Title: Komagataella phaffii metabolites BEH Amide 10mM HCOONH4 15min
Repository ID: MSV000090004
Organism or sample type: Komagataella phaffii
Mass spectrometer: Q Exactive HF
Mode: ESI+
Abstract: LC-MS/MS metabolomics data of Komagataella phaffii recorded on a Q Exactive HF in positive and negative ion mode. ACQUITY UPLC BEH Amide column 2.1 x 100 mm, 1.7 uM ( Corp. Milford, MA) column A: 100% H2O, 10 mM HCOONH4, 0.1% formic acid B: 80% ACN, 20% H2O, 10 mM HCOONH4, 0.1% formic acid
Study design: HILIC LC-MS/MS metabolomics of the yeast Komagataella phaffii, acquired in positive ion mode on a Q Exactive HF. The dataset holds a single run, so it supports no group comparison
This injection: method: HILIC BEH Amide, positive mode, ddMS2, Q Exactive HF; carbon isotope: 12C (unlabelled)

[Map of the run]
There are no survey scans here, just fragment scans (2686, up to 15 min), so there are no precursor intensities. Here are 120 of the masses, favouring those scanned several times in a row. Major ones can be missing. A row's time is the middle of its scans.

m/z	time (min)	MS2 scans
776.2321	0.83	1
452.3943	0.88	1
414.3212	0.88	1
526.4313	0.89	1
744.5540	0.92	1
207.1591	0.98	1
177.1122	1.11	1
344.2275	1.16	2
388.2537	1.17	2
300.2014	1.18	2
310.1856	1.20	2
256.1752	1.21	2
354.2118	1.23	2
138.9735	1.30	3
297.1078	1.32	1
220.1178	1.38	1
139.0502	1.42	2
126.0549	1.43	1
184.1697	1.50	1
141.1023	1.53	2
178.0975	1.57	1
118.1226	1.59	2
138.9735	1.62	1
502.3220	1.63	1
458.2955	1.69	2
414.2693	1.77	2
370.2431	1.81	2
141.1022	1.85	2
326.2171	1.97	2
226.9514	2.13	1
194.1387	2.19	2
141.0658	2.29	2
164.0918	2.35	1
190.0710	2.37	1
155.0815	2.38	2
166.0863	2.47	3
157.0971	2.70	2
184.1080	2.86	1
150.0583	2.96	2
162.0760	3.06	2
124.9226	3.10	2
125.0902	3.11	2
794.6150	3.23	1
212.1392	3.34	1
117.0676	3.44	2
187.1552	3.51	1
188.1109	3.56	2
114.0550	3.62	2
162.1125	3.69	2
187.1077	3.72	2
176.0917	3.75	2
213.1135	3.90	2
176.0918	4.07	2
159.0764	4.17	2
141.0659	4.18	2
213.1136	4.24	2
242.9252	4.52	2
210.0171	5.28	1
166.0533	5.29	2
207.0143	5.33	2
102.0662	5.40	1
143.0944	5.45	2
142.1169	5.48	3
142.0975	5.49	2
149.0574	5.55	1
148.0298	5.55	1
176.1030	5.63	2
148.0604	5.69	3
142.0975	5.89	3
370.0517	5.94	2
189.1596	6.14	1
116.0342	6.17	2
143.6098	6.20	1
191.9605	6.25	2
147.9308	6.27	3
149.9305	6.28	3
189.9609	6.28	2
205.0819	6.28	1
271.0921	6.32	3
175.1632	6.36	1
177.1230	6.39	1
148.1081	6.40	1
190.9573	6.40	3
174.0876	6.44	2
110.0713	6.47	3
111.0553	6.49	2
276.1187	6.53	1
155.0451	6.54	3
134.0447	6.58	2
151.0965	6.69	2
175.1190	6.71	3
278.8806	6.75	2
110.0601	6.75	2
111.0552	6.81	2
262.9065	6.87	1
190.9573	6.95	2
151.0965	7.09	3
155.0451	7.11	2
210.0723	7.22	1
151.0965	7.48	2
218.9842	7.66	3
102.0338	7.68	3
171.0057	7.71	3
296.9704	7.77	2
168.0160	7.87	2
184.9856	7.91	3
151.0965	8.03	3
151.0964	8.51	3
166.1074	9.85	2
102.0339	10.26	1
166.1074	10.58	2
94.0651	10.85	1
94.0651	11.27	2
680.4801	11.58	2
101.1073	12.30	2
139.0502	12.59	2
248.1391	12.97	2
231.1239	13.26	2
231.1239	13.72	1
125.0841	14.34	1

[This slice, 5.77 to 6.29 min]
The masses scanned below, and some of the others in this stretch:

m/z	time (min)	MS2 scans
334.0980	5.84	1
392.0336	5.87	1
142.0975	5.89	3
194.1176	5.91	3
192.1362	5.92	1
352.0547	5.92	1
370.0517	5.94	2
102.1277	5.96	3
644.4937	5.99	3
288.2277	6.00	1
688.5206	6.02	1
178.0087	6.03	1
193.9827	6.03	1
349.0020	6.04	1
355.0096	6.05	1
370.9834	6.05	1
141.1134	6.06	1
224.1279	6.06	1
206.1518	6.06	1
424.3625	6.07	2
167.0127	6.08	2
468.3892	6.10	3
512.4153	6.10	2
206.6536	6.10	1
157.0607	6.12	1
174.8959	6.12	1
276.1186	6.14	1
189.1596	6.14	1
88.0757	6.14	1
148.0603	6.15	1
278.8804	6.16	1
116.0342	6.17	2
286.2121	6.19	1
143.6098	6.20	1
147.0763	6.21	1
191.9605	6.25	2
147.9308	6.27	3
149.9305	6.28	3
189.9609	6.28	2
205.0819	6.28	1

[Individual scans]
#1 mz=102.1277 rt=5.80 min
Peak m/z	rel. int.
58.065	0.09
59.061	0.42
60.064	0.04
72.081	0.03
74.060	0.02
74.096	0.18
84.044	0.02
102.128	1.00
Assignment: Ion formula C6H16N+; adduct and structure open.

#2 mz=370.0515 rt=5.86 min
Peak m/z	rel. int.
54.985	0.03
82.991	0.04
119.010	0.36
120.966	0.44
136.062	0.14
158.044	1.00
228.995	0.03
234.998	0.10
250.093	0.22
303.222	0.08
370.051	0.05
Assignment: [M+Na]+, C10H14N5O7P, Nc1ncnc2c1ncn2C1OC(COP(=O)(O)O)C(O)C1O, adenosine 5'-monophosphate [level 2].
Peak assignments:
- 119.010 = C5H4NaO2+
- 136.062 = C5H6N5+ protonated adenine
- 158.044 = C5H5N5Na+
- 234.998 = C5H9NaO7P+
- 370.051 = precursor

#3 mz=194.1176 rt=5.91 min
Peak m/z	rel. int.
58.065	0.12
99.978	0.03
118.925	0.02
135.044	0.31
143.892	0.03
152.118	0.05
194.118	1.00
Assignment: Ion C11H16NO2+, likely [M+H]+ of C11H15NO2; structure open.
Peak assignments:
- 58.065 = C3H8N+
- 135.044 = C8H7O2+ (C3H9N lost)
- 194.118 = precursor

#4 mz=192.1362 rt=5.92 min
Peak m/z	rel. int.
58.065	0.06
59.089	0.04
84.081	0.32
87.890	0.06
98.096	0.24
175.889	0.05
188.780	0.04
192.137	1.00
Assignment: By mass alone: 98.096 C6H12N+, 84.081 C5H10N+, 58.065 C3H8N+. Often a marker: 84.081 (lysine or pipecolate immonium); isomers are possible. No confident formula. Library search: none.

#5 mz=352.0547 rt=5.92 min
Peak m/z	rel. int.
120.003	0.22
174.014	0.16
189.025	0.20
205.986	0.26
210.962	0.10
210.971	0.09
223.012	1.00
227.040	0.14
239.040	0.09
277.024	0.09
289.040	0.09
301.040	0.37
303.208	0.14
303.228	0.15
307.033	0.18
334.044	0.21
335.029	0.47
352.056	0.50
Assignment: Precursor loses NH3 to 335.029, H2O to 334.044, CH3NO to 307.033, C5H7NO3 to 223.012. No confident formula. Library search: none.

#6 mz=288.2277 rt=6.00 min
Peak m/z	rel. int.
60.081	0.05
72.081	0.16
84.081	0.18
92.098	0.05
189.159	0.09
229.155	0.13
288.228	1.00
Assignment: Ion formula C14H30N3O3+; adduct and structure open.
Peak assignments:
- 60.081 = C3H10N+
- 72.081 = C4H10N+
- 84.081 = C5H10N+
- 189.159 = C9H21N2O2+ (C5H9NO lost)
- 229.155 = C11H21N2O3+ (C3H9N lost)
- 288.228 = precursor
Possible structures for C14H30N3O3 [M]+ (probability):
- CC(C)C(N)C(=O)NC(CCCC[N+](C)(C)C)C(=O)O (in silico): 14%
- CC(C)C(NC(=O)C(N)CCCC[N+](C)(C)C)C(=O)O (in silico): 3%
- not listed: 83%

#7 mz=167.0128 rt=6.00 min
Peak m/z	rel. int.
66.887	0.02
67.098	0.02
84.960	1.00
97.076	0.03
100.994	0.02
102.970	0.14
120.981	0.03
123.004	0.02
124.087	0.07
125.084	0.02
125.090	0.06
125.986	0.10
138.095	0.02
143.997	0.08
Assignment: Likely inorganic or metal-containing ion.

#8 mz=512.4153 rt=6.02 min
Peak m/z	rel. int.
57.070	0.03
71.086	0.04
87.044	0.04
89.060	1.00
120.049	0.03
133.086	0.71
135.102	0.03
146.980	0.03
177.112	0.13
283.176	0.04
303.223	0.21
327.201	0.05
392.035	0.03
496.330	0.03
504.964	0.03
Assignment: Ion C26H58NO8+, likely [M+NH4]+ of C26H54O8; structure open. Class: Organooxygen compounds.
Peak assignments:
- 71.086 = C5H11+
- 87.044 = C4H7O2+
- 89.060 = C4H9O2+
- 133.086 = C6H13O3+
- 177.112 = C8H17O4+
- 327.201 = C14H31O8+
Possible structures for C26H54O8 [M+NH4]+ (probability):
- Dodecylheptaglycol, CCCCCCCCCCCCOCCOCCOCCOCCOCCOCCOCCO: 16%
- CCCCCCCCCCC(C)OCCOCCOCCOCCOCCOCCOCCO (in silico): 4%
- not listed: 80%

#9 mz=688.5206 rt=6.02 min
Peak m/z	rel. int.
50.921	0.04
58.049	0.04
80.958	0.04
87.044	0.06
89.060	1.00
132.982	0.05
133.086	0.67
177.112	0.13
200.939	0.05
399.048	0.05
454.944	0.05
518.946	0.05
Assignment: Ion C34H74NO12+, likely [M+NH4]+ of C34H70O12; structure open. Class: Organooxygen compounds.
Peak assignments:
- 87.044 = C4H7O2+
- 89.060 = C4H9O2+
- 133.086 = C6H13O3+
- 177.112 = C8H17O4+
Possible structures for C34H70O12 [M+NH4]+ (probability):
- CCCCCCCCCCCCOCCOCCOCCOCCOCCOCCOCCOCCOCCOCCOCCO: 19%
- CCCCCCCCCCC(C)OCCOCCOCCOCCOCCOCCOCCOCCOCCOCCOCCO (in silico): 4%
- not listed: 77%

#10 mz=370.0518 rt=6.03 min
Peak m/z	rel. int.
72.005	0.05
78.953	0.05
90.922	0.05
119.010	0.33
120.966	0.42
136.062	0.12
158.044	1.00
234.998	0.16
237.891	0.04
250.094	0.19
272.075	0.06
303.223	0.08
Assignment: Neutral formula C10H14N5O7P ([M+Na]+); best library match adenosine 5'-monophosphate, SMILES Nc1ncnc2c1ncn2C1OC(COP(=O)(O)O)C(O)C1O. Belongs to Nucleosides, nucleotides, and analogues / Purine nucleotides.
Peak assignments:
- 119.010 = C5H4NaO2+
- 136.062 = C5H6N5+ protonated adenine
- 158.044 = C5H5N5Na+

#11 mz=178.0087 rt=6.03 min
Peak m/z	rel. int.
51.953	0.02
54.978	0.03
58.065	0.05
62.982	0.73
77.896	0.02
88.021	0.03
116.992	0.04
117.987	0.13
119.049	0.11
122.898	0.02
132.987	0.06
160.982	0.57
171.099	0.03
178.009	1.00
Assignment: Likely inorganic or metal-containing ion.

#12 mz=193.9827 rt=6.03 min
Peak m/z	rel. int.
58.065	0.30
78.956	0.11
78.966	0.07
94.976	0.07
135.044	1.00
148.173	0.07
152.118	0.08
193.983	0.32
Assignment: No confident formula. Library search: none.

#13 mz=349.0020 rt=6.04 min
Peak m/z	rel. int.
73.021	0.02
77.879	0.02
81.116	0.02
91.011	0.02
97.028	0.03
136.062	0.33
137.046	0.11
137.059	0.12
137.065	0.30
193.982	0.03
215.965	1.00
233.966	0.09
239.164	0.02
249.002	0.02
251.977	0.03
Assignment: By mass alone: 137.046 C5H5N4O+, 136.062 C5H6N5+. Often a marker: 136.062 (protonated adenine); isomers are possible. No confident formula. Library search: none.

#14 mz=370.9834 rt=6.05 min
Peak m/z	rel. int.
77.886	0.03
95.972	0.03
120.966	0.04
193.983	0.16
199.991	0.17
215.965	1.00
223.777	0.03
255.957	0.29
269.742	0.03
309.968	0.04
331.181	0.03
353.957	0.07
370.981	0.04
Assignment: Likely inorganic or metal-containing ion.

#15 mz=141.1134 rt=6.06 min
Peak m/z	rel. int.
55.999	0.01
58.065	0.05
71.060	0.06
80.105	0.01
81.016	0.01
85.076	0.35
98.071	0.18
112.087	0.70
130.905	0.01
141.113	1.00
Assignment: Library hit: Methenamine; C6H12N4; [M+H]+; C1N2CN3CN1CN(C2)C3.
Peak assignments:
- 58.065 = C3H8N+ (C3H5N3 lost)
- 71.060 = C3H7N2+ (C3H6N2 lost)
- 85.076 = C4H9N2+ (C2H4N2 lost)
- 98.071 = C4H8N3+ (C2H5N lost)
- 112.087 = C5H10N3+ (CH3N lost)
- 141.113 = precursor

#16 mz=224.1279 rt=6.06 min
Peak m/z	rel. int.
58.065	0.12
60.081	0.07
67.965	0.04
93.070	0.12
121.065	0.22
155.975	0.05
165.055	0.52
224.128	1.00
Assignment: Ion formula C12H18NO3+; adduct and structure open.
Peak assignments:
- 58.065 = C3H8N+
- 60.081 = C3H10N+
- 93.070 = C7H9+
- 121.065 = C8H9O+
- 165.055 = C9H9O3+ (C3H9N lost)
- 224.128 = precursor

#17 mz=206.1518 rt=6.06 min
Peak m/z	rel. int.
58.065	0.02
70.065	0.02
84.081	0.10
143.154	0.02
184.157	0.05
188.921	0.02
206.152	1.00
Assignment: By mass alone: 84.081 C5H10N+, 70.065 C4H8N+, 58.065 C3H8N+. Often a marker: 84.081 (lysine or pipecolate immonium), 70.065 (proline immonium); isomers are possible. No confident formula. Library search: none.

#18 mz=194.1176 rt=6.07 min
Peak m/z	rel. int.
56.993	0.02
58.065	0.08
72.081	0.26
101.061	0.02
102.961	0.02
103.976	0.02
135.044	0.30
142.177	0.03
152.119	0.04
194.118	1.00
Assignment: Ion C11H16NO2+, likely [M+H]+ of C11H15NO2; structure open.
Peak assignments:
- 58.065 = C3H8N+
- 72.081 = C4H10N+
- 135.044 = C8H7O2+ (C3H9N lost)
- 194.118 = precursor

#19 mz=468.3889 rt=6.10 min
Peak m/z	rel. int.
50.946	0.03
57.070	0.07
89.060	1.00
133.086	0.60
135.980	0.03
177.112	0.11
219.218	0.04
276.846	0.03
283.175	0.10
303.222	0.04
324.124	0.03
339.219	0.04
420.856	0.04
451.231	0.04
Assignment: Ion C24H54NO7+, likely [M+NH4]+ of C24H50O7; structure open.
Peak assignments:
- 57.070 = C4H9+
- 283.175 = C12H27O7+
Possible structures for C24H50O7 [M+NH4]+ (probability):
- Hexaethylene glycol monododecyl ether, CCCCCCCCCCCCOCCOCCOCCOCCOCCOCCO: 9%
- CCCCCCCCCCC(C)OCCOCCOCCOCCOCCOCCO (in silico): 5%
- CCCCCCCC(CCCC)OCCOCCOCCOCCOCCOCCO: 4%
- not listed: 82%

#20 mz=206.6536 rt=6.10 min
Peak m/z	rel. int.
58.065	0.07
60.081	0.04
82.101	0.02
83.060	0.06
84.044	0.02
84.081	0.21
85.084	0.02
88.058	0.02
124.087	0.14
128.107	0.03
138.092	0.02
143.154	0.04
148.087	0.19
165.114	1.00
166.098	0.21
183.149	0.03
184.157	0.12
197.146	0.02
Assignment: No confident formula. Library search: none.

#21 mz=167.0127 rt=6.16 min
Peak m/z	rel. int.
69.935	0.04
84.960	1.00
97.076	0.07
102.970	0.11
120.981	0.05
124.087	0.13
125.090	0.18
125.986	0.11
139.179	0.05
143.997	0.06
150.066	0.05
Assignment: Likely calcium adduct ion: CaC5H7N2O2+.

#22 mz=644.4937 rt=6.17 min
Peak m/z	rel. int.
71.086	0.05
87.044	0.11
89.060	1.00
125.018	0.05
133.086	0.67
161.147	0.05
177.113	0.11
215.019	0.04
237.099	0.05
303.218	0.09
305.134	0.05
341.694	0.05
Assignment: Ion C32H70NO11+, likely [M+NH4]+ of C32H66O11; structure open. Class: Organooxygen compounds.
Peak assignments:
- 71.086 = C5H11+
- 87.044 = C4H7O2+
- 89.060 = C4H9O2+
- 133.086 = C6H13O3+
- 177.113 = C8H17O4+
Possible structures for C32H66O11 [M+NH4]+ (probability):
- CCCCCCCCCCCCOCCOCCOCCOCCOCCOCCOCCOCCOCCOCCO: 20%
- CC(C)CC(C)CC(CC(C)C)OCCOCCOCCOCCOCCOCCOCCOCCOCCOCCO: 6%
- CCCCCCCCCCC(C)OCCOCCOCCOCCOCCOCCOCCOCCOCCOCCO (in silico): 4%
- not listed: 70%

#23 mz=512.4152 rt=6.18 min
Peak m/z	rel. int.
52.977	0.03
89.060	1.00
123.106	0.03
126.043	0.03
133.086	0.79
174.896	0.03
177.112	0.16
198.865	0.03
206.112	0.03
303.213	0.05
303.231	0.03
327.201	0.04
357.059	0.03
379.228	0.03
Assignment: Ion C26H58NO8+, likely [M+NH4]+ of C26H54O8; structure open. Class: Organooxygen compounds.
Peak assignments:
- 89.060 = C4H9O2+
- 133.086 = C6H13O3+
- 177.112 = C8H17O4+

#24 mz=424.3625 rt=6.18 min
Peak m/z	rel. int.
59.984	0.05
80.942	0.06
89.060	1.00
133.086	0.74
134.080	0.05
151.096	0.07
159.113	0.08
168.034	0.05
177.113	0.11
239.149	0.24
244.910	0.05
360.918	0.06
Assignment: [M+NH4]+ of C22H46O6; probably Laureth-5, CCCCCCCCCCCCOCCOCCOCCOCCOCCO or a near isomer. Class: Organooxygen compounds.
Peak assignments:
- 151.096 = C6H15O4+
- 239.149 = C10H23O6+
Possible structures for C22H46O6 [M+NH4]+ (probability):
- Laureth-5, CCCCCCCCCCCCOCCOCCOCCOCCOCCO: 34%
- CCCCCCCCCCC(C)OCCOCCOCCOCCOCCO: 6%
- not listed: 60%

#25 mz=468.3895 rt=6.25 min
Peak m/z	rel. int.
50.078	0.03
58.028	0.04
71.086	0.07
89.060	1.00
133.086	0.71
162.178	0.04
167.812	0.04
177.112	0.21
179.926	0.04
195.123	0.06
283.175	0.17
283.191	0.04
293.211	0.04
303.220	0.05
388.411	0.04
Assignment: Ion C24H54NO7+, likely [M+NH4]+ of C24H50O7; structure open.
Peak assignments:
- 71.086 = C5H11+
- 195.123 = C8H19O5+
- 283.175 = C12H27O7+
Possible structures for C24H50O7 [M+NH4]+ (probability):
- Hexaethylene glycol monododecyl ether, CCCCCCCCCCCCOCCOCCOCCOCCOCCOCCO: 9%
- CCCCCCCCCCC(C)OCCOCCOCCOCCOCCOCCO (in silico): 5%
- CCCCCCCC(CCCC)OCCOCCOCCOCCOCCOCCO: 4%
- not listed: 82%

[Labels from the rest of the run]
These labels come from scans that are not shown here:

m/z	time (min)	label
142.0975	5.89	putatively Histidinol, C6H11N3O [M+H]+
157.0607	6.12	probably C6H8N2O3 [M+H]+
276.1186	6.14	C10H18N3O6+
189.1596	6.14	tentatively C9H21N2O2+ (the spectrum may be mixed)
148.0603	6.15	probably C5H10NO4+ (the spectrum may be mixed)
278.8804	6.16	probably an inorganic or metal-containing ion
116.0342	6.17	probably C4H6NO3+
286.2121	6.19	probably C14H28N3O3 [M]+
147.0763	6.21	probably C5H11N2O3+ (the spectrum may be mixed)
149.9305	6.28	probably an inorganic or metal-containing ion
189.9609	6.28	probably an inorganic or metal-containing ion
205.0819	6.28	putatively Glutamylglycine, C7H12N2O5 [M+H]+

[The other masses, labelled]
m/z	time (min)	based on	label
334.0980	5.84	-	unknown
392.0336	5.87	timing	probably [M+2Na-H]+ of the molecule that gives 370.0517 (putatively adenosine 5'-monophosphate)
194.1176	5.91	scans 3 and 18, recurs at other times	probably C11H15NO2 [M+H]+ (perhaps background, or a peak's tail)
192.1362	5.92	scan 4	unknown
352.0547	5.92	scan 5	unknown
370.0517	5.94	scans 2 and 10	putatively adenosine 5'-monophosphate, C10H14N5O7P [M+Na]+
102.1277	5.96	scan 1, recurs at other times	probably C6H16N+ (perhaps background, or a peak's tail)
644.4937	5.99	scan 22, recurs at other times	probably C32H66O11 [M+NH4]+ (perhaps background, or a peak's tail)
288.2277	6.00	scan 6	C14H30N3O3+
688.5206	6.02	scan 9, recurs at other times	probably C34H70O12 [M+NH4]+ (perhaps background, or a peak's tail)
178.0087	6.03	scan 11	probably an inorganic or metal-containing ion
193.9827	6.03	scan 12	unknown
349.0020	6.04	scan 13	unknown
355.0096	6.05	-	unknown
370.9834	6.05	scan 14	probably an inorganic or metal-containing ion
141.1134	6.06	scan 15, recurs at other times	putatively Methenamine, C6H12N4 [M+H]+, usually a lab contaminant (perhaps background, or a peak's tail)
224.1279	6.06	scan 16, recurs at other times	C12H18NO3+ (perhaps background, or a peak's tail)
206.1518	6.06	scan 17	unknown
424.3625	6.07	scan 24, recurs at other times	likely Laureth-5 or an isomer, C22H46O6 [M+NH4]+, usually a lab contaminant (perhaps background, or a peak's tail)
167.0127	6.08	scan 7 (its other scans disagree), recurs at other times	probably an inorganic or metal-containing ion (perhaps background, or a peak's tail)
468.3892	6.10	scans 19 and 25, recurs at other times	probably C24H50O7 [M+NH4]+ (perhaps background, or a peak's tail)
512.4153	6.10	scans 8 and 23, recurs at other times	probably C26H54O8 [M+NH4]+ (perhaps background, or a peak's tail)
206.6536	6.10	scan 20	unknown
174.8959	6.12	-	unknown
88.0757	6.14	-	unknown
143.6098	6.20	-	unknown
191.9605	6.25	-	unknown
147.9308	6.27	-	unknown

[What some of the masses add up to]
- At 5.94 min, 2 masses probably come from one molecule, putatively adenosine 5'-monophosphate (C10H14N5O7P): 370.0517 [M+Na]+ and 392.0336 [M+2Na-H]+.